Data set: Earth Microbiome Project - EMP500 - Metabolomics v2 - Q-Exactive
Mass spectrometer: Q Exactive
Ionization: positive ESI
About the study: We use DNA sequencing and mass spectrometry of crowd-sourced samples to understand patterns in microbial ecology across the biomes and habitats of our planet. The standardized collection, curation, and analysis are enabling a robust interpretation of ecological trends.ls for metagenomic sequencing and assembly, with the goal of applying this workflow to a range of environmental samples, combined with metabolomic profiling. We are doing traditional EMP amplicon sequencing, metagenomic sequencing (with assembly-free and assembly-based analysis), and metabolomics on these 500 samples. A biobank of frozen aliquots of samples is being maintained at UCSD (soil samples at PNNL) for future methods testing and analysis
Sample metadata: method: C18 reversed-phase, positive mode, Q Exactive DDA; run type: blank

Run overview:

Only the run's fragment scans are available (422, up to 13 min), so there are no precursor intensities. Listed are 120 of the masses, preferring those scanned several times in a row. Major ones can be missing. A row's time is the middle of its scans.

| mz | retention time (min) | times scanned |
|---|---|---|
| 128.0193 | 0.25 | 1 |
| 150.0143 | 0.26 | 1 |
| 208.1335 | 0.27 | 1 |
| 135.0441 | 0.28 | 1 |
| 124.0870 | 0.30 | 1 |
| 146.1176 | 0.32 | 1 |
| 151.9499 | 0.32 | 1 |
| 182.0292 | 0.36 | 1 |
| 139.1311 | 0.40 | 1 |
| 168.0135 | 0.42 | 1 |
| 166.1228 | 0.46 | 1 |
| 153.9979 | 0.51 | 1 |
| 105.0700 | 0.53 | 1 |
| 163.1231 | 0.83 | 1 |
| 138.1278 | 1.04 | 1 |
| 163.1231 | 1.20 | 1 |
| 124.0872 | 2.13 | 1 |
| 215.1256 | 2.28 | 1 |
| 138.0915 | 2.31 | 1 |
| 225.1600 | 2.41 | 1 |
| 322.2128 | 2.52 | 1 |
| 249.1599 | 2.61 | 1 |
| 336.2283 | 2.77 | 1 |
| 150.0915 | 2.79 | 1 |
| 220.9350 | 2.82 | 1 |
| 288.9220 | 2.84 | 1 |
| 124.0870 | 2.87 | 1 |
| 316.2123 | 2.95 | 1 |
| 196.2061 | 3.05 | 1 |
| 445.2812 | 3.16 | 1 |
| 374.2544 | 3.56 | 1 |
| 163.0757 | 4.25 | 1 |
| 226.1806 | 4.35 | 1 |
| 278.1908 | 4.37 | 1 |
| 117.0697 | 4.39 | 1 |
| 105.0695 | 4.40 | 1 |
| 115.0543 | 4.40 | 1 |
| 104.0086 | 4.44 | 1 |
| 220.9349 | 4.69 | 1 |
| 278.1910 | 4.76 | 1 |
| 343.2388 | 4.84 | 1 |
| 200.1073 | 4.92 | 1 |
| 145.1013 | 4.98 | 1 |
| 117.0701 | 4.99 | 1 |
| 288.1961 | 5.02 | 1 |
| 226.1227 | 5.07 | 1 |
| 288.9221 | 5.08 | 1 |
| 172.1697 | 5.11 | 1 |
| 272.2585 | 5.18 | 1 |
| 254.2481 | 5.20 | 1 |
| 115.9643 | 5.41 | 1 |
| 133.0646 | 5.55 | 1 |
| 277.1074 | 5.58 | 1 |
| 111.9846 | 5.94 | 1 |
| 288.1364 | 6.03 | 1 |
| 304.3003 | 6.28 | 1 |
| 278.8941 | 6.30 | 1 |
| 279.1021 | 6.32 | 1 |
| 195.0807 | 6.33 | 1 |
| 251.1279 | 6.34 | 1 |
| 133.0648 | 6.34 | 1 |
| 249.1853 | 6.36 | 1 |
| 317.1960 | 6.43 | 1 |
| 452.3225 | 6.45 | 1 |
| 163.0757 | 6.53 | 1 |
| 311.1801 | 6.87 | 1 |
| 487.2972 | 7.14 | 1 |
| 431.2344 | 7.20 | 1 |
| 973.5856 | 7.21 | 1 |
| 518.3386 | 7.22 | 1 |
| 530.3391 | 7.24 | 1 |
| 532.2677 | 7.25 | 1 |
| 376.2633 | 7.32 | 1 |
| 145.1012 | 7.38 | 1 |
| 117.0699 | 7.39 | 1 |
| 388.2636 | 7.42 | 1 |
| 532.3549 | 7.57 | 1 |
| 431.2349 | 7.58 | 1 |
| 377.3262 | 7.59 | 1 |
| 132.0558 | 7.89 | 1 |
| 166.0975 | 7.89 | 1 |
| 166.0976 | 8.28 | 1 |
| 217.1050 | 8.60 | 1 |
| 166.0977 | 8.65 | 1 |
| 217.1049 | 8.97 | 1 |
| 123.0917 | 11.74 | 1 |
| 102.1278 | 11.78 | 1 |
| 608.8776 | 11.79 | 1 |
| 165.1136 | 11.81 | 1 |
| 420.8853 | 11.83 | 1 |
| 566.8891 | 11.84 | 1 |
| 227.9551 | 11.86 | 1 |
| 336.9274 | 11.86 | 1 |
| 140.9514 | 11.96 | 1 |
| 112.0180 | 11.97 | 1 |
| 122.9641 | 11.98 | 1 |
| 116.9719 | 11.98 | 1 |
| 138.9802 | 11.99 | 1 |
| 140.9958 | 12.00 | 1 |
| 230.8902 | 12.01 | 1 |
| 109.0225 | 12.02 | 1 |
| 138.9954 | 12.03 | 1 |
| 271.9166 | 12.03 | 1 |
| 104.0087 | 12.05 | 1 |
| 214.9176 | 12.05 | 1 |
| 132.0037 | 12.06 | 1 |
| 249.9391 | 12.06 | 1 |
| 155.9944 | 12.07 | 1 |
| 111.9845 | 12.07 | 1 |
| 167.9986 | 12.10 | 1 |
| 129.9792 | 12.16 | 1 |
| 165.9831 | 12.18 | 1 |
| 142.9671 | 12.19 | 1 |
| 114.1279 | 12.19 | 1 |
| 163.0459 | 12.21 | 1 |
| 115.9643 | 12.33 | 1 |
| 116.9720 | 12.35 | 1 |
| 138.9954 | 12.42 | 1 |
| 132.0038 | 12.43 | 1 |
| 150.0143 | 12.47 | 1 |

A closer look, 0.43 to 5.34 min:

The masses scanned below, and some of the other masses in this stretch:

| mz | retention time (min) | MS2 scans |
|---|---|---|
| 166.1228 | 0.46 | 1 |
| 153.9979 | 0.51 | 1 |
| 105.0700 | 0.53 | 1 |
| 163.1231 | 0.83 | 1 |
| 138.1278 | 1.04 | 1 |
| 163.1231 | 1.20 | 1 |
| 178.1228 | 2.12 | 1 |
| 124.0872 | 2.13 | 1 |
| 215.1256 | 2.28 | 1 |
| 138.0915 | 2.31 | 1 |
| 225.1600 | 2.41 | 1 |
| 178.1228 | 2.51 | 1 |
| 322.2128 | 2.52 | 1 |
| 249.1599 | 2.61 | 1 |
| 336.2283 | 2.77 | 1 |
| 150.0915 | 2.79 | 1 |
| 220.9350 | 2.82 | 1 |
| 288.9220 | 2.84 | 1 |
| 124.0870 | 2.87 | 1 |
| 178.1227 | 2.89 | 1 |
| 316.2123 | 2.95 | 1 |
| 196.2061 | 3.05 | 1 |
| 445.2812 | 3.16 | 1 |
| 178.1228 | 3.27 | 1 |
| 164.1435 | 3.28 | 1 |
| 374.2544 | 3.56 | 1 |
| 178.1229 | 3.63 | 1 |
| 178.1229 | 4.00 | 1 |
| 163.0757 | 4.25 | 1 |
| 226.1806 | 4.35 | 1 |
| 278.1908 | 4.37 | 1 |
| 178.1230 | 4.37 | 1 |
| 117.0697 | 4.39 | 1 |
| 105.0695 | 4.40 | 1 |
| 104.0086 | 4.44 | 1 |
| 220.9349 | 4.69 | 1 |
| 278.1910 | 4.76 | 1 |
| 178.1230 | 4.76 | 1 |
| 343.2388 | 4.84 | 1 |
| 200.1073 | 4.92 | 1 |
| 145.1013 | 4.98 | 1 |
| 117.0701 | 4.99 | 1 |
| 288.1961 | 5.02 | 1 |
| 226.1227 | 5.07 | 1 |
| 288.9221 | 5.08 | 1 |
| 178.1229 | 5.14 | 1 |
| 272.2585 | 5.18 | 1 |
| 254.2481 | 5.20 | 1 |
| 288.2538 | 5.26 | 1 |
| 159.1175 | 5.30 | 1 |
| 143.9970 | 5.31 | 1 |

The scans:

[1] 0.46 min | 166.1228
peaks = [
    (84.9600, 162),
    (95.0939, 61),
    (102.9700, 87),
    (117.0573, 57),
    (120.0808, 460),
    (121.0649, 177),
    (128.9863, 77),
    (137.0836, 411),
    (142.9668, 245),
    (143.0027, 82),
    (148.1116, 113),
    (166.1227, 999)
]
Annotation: Composition C10H16NO+; not identified further. (p = 1.00).
Assigned peaks:
- 166.1227: precursor
- 148.1116: C10H14N+ (loss of H2O)
- 137.0836: C8H11NO+•
- 121.0649: C8H9O+ (loss of C2H7N)
- 120.0808: C8H10N+ (loss of C2H6O)

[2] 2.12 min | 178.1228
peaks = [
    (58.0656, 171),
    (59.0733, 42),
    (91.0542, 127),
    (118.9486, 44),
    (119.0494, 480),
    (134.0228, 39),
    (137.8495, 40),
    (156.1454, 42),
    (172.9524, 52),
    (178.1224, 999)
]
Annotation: Composition C11H16NO+; not identified further. (p = 1.00).
Assigned peaks:
- 178.1224: precursor
- 119.0494: C8H7O+ (loss of C3H9N)
- 91.0542: C7H7+ (loss of C4H9NO)
- 58.0656: C3H8N+
Chance of each structure for C11H16NO [M]+:
- 34% (3-formylphenyl)methyl-trimethylazanium, C[N+](C)(C)Cc1cccc(C=O)c1
- 27% (2-formylphenyl)methyl-trimethylazanium, C[N+](C)(C)Cc1ccccc1C=O
- 16% trimethyl(phenacyl)azanium, C[N+](C)(C)CC(=O)c1ccccc1
- 4% (4-formylphenyl)methyl-trimethylazanium, C[N+](C)(C)Cc1ccc(C=O)cc1
- 19% other

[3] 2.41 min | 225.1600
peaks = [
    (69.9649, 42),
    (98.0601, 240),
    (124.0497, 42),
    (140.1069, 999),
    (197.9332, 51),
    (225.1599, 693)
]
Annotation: Ion C12H21N2O2+, likely [M+H]+ of C12H20N2O2; structure open. (p = 0.91).
Assigned peaks:
- 225.1599: precursor
- 140.1069: C8H14NO+ (loss of C4H7NO)
- 98.0601: C5H8NO+

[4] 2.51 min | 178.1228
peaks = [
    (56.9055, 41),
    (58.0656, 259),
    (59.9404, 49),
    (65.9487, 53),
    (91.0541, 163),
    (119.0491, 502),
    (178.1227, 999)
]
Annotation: Composition C11H16NO+; not identified further. (p = 1.00).
Assigned peaks:
- 178.1227: precursor
- 119.0491: C8H7O+ (loss of C3H9N)
- 91.0541: C7H7+ (loss of C4H9NO)
- 58.0656: C3H8N+
Chance of each structure for C11H16NO [M]+:
- 34% (3-formylphenyl)methyl-trimethylazanium, C[N+](C)(C)Cc1cccc(C=O)c1
- 27% (2-formylphenyl)methyl-trimethylazanium, C[N+](C)(C)Cc1ccccc1C=O
- 16% trimethyl(phenacyl)azanium, C[N+](C)(C)CC(=O)c1ccccc1
- 4% (4-formylphenyl)methyl-trimethylazanium, C[N+](C)(C)Cc1ccc(C=O)cc1
- 19% other

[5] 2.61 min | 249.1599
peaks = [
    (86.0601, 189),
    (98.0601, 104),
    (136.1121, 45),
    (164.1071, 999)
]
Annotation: Ion C14H21N2O2+, likely [M+H]+ of C14H20N2O2; structure open. (p = 0.84).
Assigned peaks:
- 164.1071: C10H14NO+ (loss of C4H7NO)
- 136.1121: C9H14N+
- 98.0601: C5H8NO+
- 86.0601: C4H8NO+

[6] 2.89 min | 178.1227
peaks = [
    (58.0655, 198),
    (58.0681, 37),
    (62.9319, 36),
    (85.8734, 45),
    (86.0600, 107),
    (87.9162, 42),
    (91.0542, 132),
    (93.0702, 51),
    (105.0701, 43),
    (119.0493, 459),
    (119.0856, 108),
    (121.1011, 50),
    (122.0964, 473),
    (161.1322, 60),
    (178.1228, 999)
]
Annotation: Ion C11H16NO+, likely [M+H]+ of C11H15NO; structure open. (p = 0.95).
Assigned peaks:
- 178.1228: precursor
- 122.0964: C8H12N+ (loss of C3H4O)
- 121.1011: C9H13+ (loss of C2H3NO)
- 119.0856: C9H11+ (loss of C2H5NO)
- 119.0493: C8H7O+ (loss of C3H9N)
- 105.0701: C8H9+ (loss of C3H7NO)
- 93.0702: C7H9+ (loss of C4H7NO)
- 91.0542: C7H7+ (loss of C4H9NO)
- 86.0600: C4H8NO+ (loss of C7H8)
- 58.0655: C3H8N+
Chance of each structure for C11H15NO [M+H]+:
- 10% 4-methyl-N-propylbenzamide, CCCNC(=O)c1ccc(C)cc1
- 7% 3-methyl-N-propylbenzamide, CCCNC(=O)c1cccc(C)c1
- 4% 2-methyl-N-propylbenzamide, CCCNC(=O)c1ccccc1C
- 79% other

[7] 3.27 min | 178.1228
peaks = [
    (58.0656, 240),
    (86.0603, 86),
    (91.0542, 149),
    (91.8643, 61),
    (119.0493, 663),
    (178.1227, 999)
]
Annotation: Composition C11H16NO+; not identified further. (p = 1.00).
Assigned peaks:
- 178.1227: precursor
- 119.0493: C8H7O+ (loss of C3H9N)
- 91.0542: C7H7+ (loss of C4H9NO)
- 86.0603: C4H8NO+ (loss of C7H8)
- 58.0656: C3H8N+
Chance of each structure for C11H16NO [M]+:
- 34% (3-formylphenyl)methyl-trimethylazanium, C[N+](C)(C)Cc1cccc(C=O)c1
- 27% (2-formylphenyl)methyl-trimethylazanium, C[N+](C)(C)Cc1ccccc1C=O
- 16% trimethyl(phenacyl)azanium, C[N+](C)(C)CC(=O)c1ccccc1
- 4% (4-formylphenyl)methyl-trimethylazanium, C[N+](C)(C)Cc1ccc(C=O)cc1
- 19% other

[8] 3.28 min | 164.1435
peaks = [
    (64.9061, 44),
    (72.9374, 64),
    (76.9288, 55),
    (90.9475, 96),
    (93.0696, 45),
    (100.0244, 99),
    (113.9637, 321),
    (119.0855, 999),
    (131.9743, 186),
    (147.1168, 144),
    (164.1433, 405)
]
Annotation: Composition C11H18N+; not identified further. (p = 1.00).
Assigned peaks:
- 164.1433: precursor
- 147.1168: C11H15+ (loss of NH3)
- 119.0855: C9H11+ (loss of C2H7N)
- 93.0696: C7H9+ (loss of C4H9N)

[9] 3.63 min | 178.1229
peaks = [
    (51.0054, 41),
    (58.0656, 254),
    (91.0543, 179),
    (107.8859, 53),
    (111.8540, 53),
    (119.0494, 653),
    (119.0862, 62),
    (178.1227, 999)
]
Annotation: Composition C11H16NO+; not identified further. (p = 1.00).
Assigned peaks:
- 178.1227: precursor
- 119.0862: C9H11+ (loss of C2H5NO)
- 119.0494: C8H7O+ (loss of C3H9N)
- 91.0543: C7H7+ (loss of C4H9NO)
- 58.0656: C3H8N+
Chance of each structure for C11H16NO [M]+:
- 34% (3-formylphenyl)methyl-trimethylazanium, C[N+](C)(C)Cc1cccc(C=O)c1
- 27% (2-formylphenyl)methyl-trimethylazanium, C[N+](C)(C)Cc1ccccc1C=O
- 16% trimethyl(phenacyl)azanium, C[N+](C)(C)CC(=O)c1ccccc1
- 4% (4-formylphenyl)methyl-trimethylazanium, C[N+](C)(C)Cc1ccc(C=O)cc1
- 19% other

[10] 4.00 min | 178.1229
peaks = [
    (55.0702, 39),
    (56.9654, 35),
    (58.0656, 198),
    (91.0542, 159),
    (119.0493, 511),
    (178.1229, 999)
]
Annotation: Composition C11H16NO+; not identified further. (p = 1.00).
Assigned peaks:
- 178.1229: precursor
- 119.0493: C8H7O+ (loss of C3H9N)
- 91.0542: C7H7+ (loss of C4H9NO)
- 58.0656: C3H8N+
Chance of each structure for C11H16NO [M]+:
- 34% (3-formylphenyl)methyl-trimethylazanium, C[N+](C)(C)Cc1cccc(C=O)c1
- 27% (2-formylphenyl)methyl-trimethylazanium, C[N+](C)(C)Cc1ccccc1C=O
- 16% trimethyl(phenacyl)azanium, C[N+](C)(C)CC(=O)c1ccccc1
- 4% (4-formylphenyl)methyl-trimethylazanium, C[N+](C)(C)Cc1ccc(C=O)cc1
- 19% other

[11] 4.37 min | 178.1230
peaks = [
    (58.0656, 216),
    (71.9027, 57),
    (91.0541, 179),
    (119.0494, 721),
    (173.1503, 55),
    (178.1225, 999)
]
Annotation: Composition C11H16NO+; not identified further. (p = 1.00).
Assigned peaks:
- 178.1225: precursor
- 119.0494: C8H7O+ (loss of C3H9N)
- 91.0541: C7H7+ (loss of C4H9NO)
- 58.0656: C3H8N+
Chance of each structure for C11H16NO [M]+:
- 34% (3-formylphenyl)methyl-trimethylazanium, C[N+](C)(C)Cc1cccc(C=O)c1
- 27% (2-formylphenyl)methyl-trimethylazanium, C[N+](C)(C)Cc1ccccc1C=O
- 16% trimethyl(phenacyl)azanium, C[N+](C)(C)CC(=O)c1ccccc1
- 4% (4-formylphenyl)methyl-trimethylazanium, C[N+](C)(C)Cc1ccc(C=O)cc1
- 19% other

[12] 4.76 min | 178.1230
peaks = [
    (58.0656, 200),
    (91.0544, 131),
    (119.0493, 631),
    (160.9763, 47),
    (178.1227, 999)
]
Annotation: Composition C11H16NO+; not identified further. (p = 1.00).
Assigned peaks:
- 178.1227: precursor
- 119.0493: C8H7O+ (loss of C3H9N)
- 91.0544: C7H7+ (loss of C4H9NO)
- 58.0656: C3H8N+
Chance of each structure for C11H16NO [M]+:
- 34% (3-formylphenyl)methyl-trimethylazanium, C[N+](C)(C)Cc1cccc(C=O)c1
- 27% (2-formylphenyl)methyl-trimethylazanium, C[N+](C)(C)Cc1ccccc1C=O
- 16% trimethyl(phenacyl)azanium, C[N+](C)(C)CC(=O)c1ccccc1
- 4% (4-formylphenyl)methyl-trimethylazanium, C[N+](C)(C)Cc1ccc(C=O)cc1
- 19% other

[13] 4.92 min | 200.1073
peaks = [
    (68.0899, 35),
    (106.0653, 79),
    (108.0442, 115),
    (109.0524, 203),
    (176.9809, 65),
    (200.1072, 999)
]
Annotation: Ion C13H14NO+, likely [M+H]+ of C13H13NO; structure open. (p = 0.95).
Assigned peaks:
- 200.1072: precursor
- 109.0524: C6H7NO+•
- 108.0442: C6H6NO+ (loss of C7H8)
- 106.0653: C7H8N+ (loss of C6H6O)
Chance of each structure for C13H13NO [M+H]+:
- 41% p-(p-Toluidino)phenol, Cc1ccc(Nc2ccc(O)cc2)cc1
- 59% other

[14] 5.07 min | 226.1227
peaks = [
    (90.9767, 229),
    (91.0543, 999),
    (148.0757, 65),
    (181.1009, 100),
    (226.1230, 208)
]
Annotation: Composition C15H16NO+; not identified further. (p = 1.00).
Assigned peaks:
- 226.1230: precursor
- 181.1009: C14H13+ (loss of CH3NO)
- 148.0757: C9H10NO+ (loss of C6H6)
- 91.0543: C7H7+

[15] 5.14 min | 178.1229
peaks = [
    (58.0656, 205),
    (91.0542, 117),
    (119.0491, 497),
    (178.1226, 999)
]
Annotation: Composition C11H16NO+; not identified further. (p = 1.00).
Assigned peaks:
- 178.1226: precursor
- 119.0491: C8H7O+ (loss of C3H9N)
- 91.0542: C7H7+ (loss of C4H9NO)
- 58.0656: C3H8N+
Chance of each structure for C11H16NO [M]+:
- 34% (3-formylphenyl)methyl-trimethylazanium, C[N+](C)(C)Cc1cccc(C=O)c1
- 27% (2-formylphenyl)methyl-trimethylazanium, C[N+](C)(C)Cc1ccccc1C=O
- 16% trimethyl(phenacyl)azanium, C[N+](C)(C)CC(=O)c1ccccc1
- 4% (4-formylphenyl)methyl-trimethylazanium, C[N+](C)(C)Cc1ccc(C=O)cc1
- 19% other

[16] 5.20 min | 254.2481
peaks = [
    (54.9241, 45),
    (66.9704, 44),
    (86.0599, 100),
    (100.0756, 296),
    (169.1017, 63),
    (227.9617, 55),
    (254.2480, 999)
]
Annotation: Composition C16H32NO+; not identified further. (p = 0.95).
Assigned peaks:
- 254.2480: precursor
- 100.0756: C5H10NO+
- 86.0599: C4H8NO+

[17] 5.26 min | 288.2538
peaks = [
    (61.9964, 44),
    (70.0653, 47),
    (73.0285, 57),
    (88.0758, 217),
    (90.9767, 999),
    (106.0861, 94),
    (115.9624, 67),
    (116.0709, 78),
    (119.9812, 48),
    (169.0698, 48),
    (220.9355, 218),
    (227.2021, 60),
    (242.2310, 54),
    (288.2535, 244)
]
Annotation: Composition C16H34NO3+; not identified further. This scan alone may not settle the call. Much of the strong signal is not assigned to this ion.

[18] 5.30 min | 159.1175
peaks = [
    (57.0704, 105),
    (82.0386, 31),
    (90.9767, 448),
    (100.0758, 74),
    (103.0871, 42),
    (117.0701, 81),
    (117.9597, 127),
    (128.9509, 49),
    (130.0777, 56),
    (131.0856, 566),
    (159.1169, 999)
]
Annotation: Composition C12H15+; not identified further. This scan alone may not settle the call. (p = 0.91).
Assigned peaks:
- 159.1169: precursor
- 131.0856: C10H11+ (loss of C2H4)
- 117.0701: C9H9+ (loss of C3H6)
- 57.0704: C4H9+

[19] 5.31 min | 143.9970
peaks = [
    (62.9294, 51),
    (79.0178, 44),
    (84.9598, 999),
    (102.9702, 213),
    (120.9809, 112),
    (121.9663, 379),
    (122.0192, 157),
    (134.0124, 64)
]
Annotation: Reads as inorganic or metal-containing ion. (p = 0.80)

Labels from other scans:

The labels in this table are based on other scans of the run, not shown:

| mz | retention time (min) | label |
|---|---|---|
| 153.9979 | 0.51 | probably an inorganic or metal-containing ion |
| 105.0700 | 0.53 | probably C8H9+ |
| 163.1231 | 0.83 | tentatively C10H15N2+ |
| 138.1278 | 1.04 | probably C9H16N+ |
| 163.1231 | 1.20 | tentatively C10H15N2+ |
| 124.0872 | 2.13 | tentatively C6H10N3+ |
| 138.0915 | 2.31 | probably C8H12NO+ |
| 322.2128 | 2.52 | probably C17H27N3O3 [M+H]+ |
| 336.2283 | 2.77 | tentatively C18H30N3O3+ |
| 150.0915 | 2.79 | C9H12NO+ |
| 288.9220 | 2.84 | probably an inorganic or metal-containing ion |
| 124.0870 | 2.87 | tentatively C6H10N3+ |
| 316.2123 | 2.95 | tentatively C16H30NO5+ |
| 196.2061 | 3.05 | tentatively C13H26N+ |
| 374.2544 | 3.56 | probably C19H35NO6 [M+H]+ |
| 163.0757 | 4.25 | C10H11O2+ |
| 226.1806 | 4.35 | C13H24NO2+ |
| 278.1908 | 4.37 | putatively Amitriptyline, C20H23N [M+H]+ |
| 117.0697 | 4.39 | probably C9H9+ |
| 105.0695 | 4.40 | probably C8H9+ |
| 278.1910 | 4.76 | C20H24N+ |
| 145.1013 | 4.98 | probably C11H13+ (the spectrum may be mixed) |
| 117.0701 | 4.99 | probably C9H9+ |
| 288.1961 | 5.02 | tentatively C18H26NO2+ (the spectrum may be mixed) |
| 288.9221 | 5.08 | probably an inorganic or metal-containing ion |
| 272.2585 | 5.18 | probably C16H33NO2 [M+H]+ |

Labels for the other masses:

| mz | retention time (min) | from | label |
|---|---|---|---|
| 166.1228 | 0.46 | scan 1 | C10H16NO+ |
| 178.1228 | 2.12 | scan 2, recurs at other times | C11H16NO+ (perhaps background, or a peak's tail) |
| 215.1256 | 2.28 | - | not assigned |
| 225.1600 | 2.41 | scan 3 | probably C12H20N2O2 [M+H]+ |
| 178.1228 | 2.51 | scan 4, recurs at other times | C11H16NO+ (perhaps background, or a peak's tail) |
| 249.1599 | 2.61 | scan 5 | probably C14H20N2O2 [M+H]+ |
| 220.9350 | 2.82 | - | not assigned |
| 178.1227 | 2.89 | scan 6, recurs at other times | probably C11H15NO [M+H]+ (perhaps background, or a peak's tail) |
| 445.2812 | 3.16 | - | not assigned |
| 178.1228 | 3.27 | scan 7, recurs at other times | C11H16NO+ (perhaps background, or a peak's tail) |
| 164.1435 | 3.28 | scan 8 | C11H18N+ |
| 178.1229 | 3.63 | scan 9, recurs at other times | C11H16NO+ (perhaps background, or a peak's tail) |
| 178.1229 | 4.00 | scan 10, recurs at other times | C11H16NO+ (perhaps background, or a peak's tail) |
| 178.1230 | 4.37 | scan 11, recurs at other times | C11H16NO+ (perhaps background, or a peak's tail) |
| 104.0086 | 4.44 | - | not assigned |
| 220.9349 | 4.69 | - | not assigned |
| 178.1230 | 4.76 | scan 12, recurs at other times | C11H16NO+ (perhaps background, or a peak's tail) |
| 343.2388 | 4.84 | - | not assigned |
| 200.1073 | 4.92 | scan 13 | probably C13H13NO [M+H]+ |
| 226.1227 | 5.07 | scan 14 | C15H16NO+ |
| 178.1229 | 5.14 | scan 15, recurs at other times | C11H16NO+ (perhaps background, or a peak's tail) |
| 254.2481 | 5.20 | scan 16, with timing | probably [M+H-H2O]+ of the molecule that gives 272.2585 (C16H33NO2) |
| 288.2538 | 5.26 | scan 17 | probably C16H34NO3+ (the spectrum may be mixed) |
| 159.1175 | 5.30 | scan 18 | probably C12H15+ |
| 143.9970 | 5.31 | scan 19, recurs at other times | probably an inorganic or metal-containing ion (perhaps background, or a peak's tail) |

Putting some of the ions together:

- At 5.18 min, 2 masses probably come from one molecule, C16H33NO2: 272.2585 [M+H]+ and 254.2481 [M+H-H2O]+.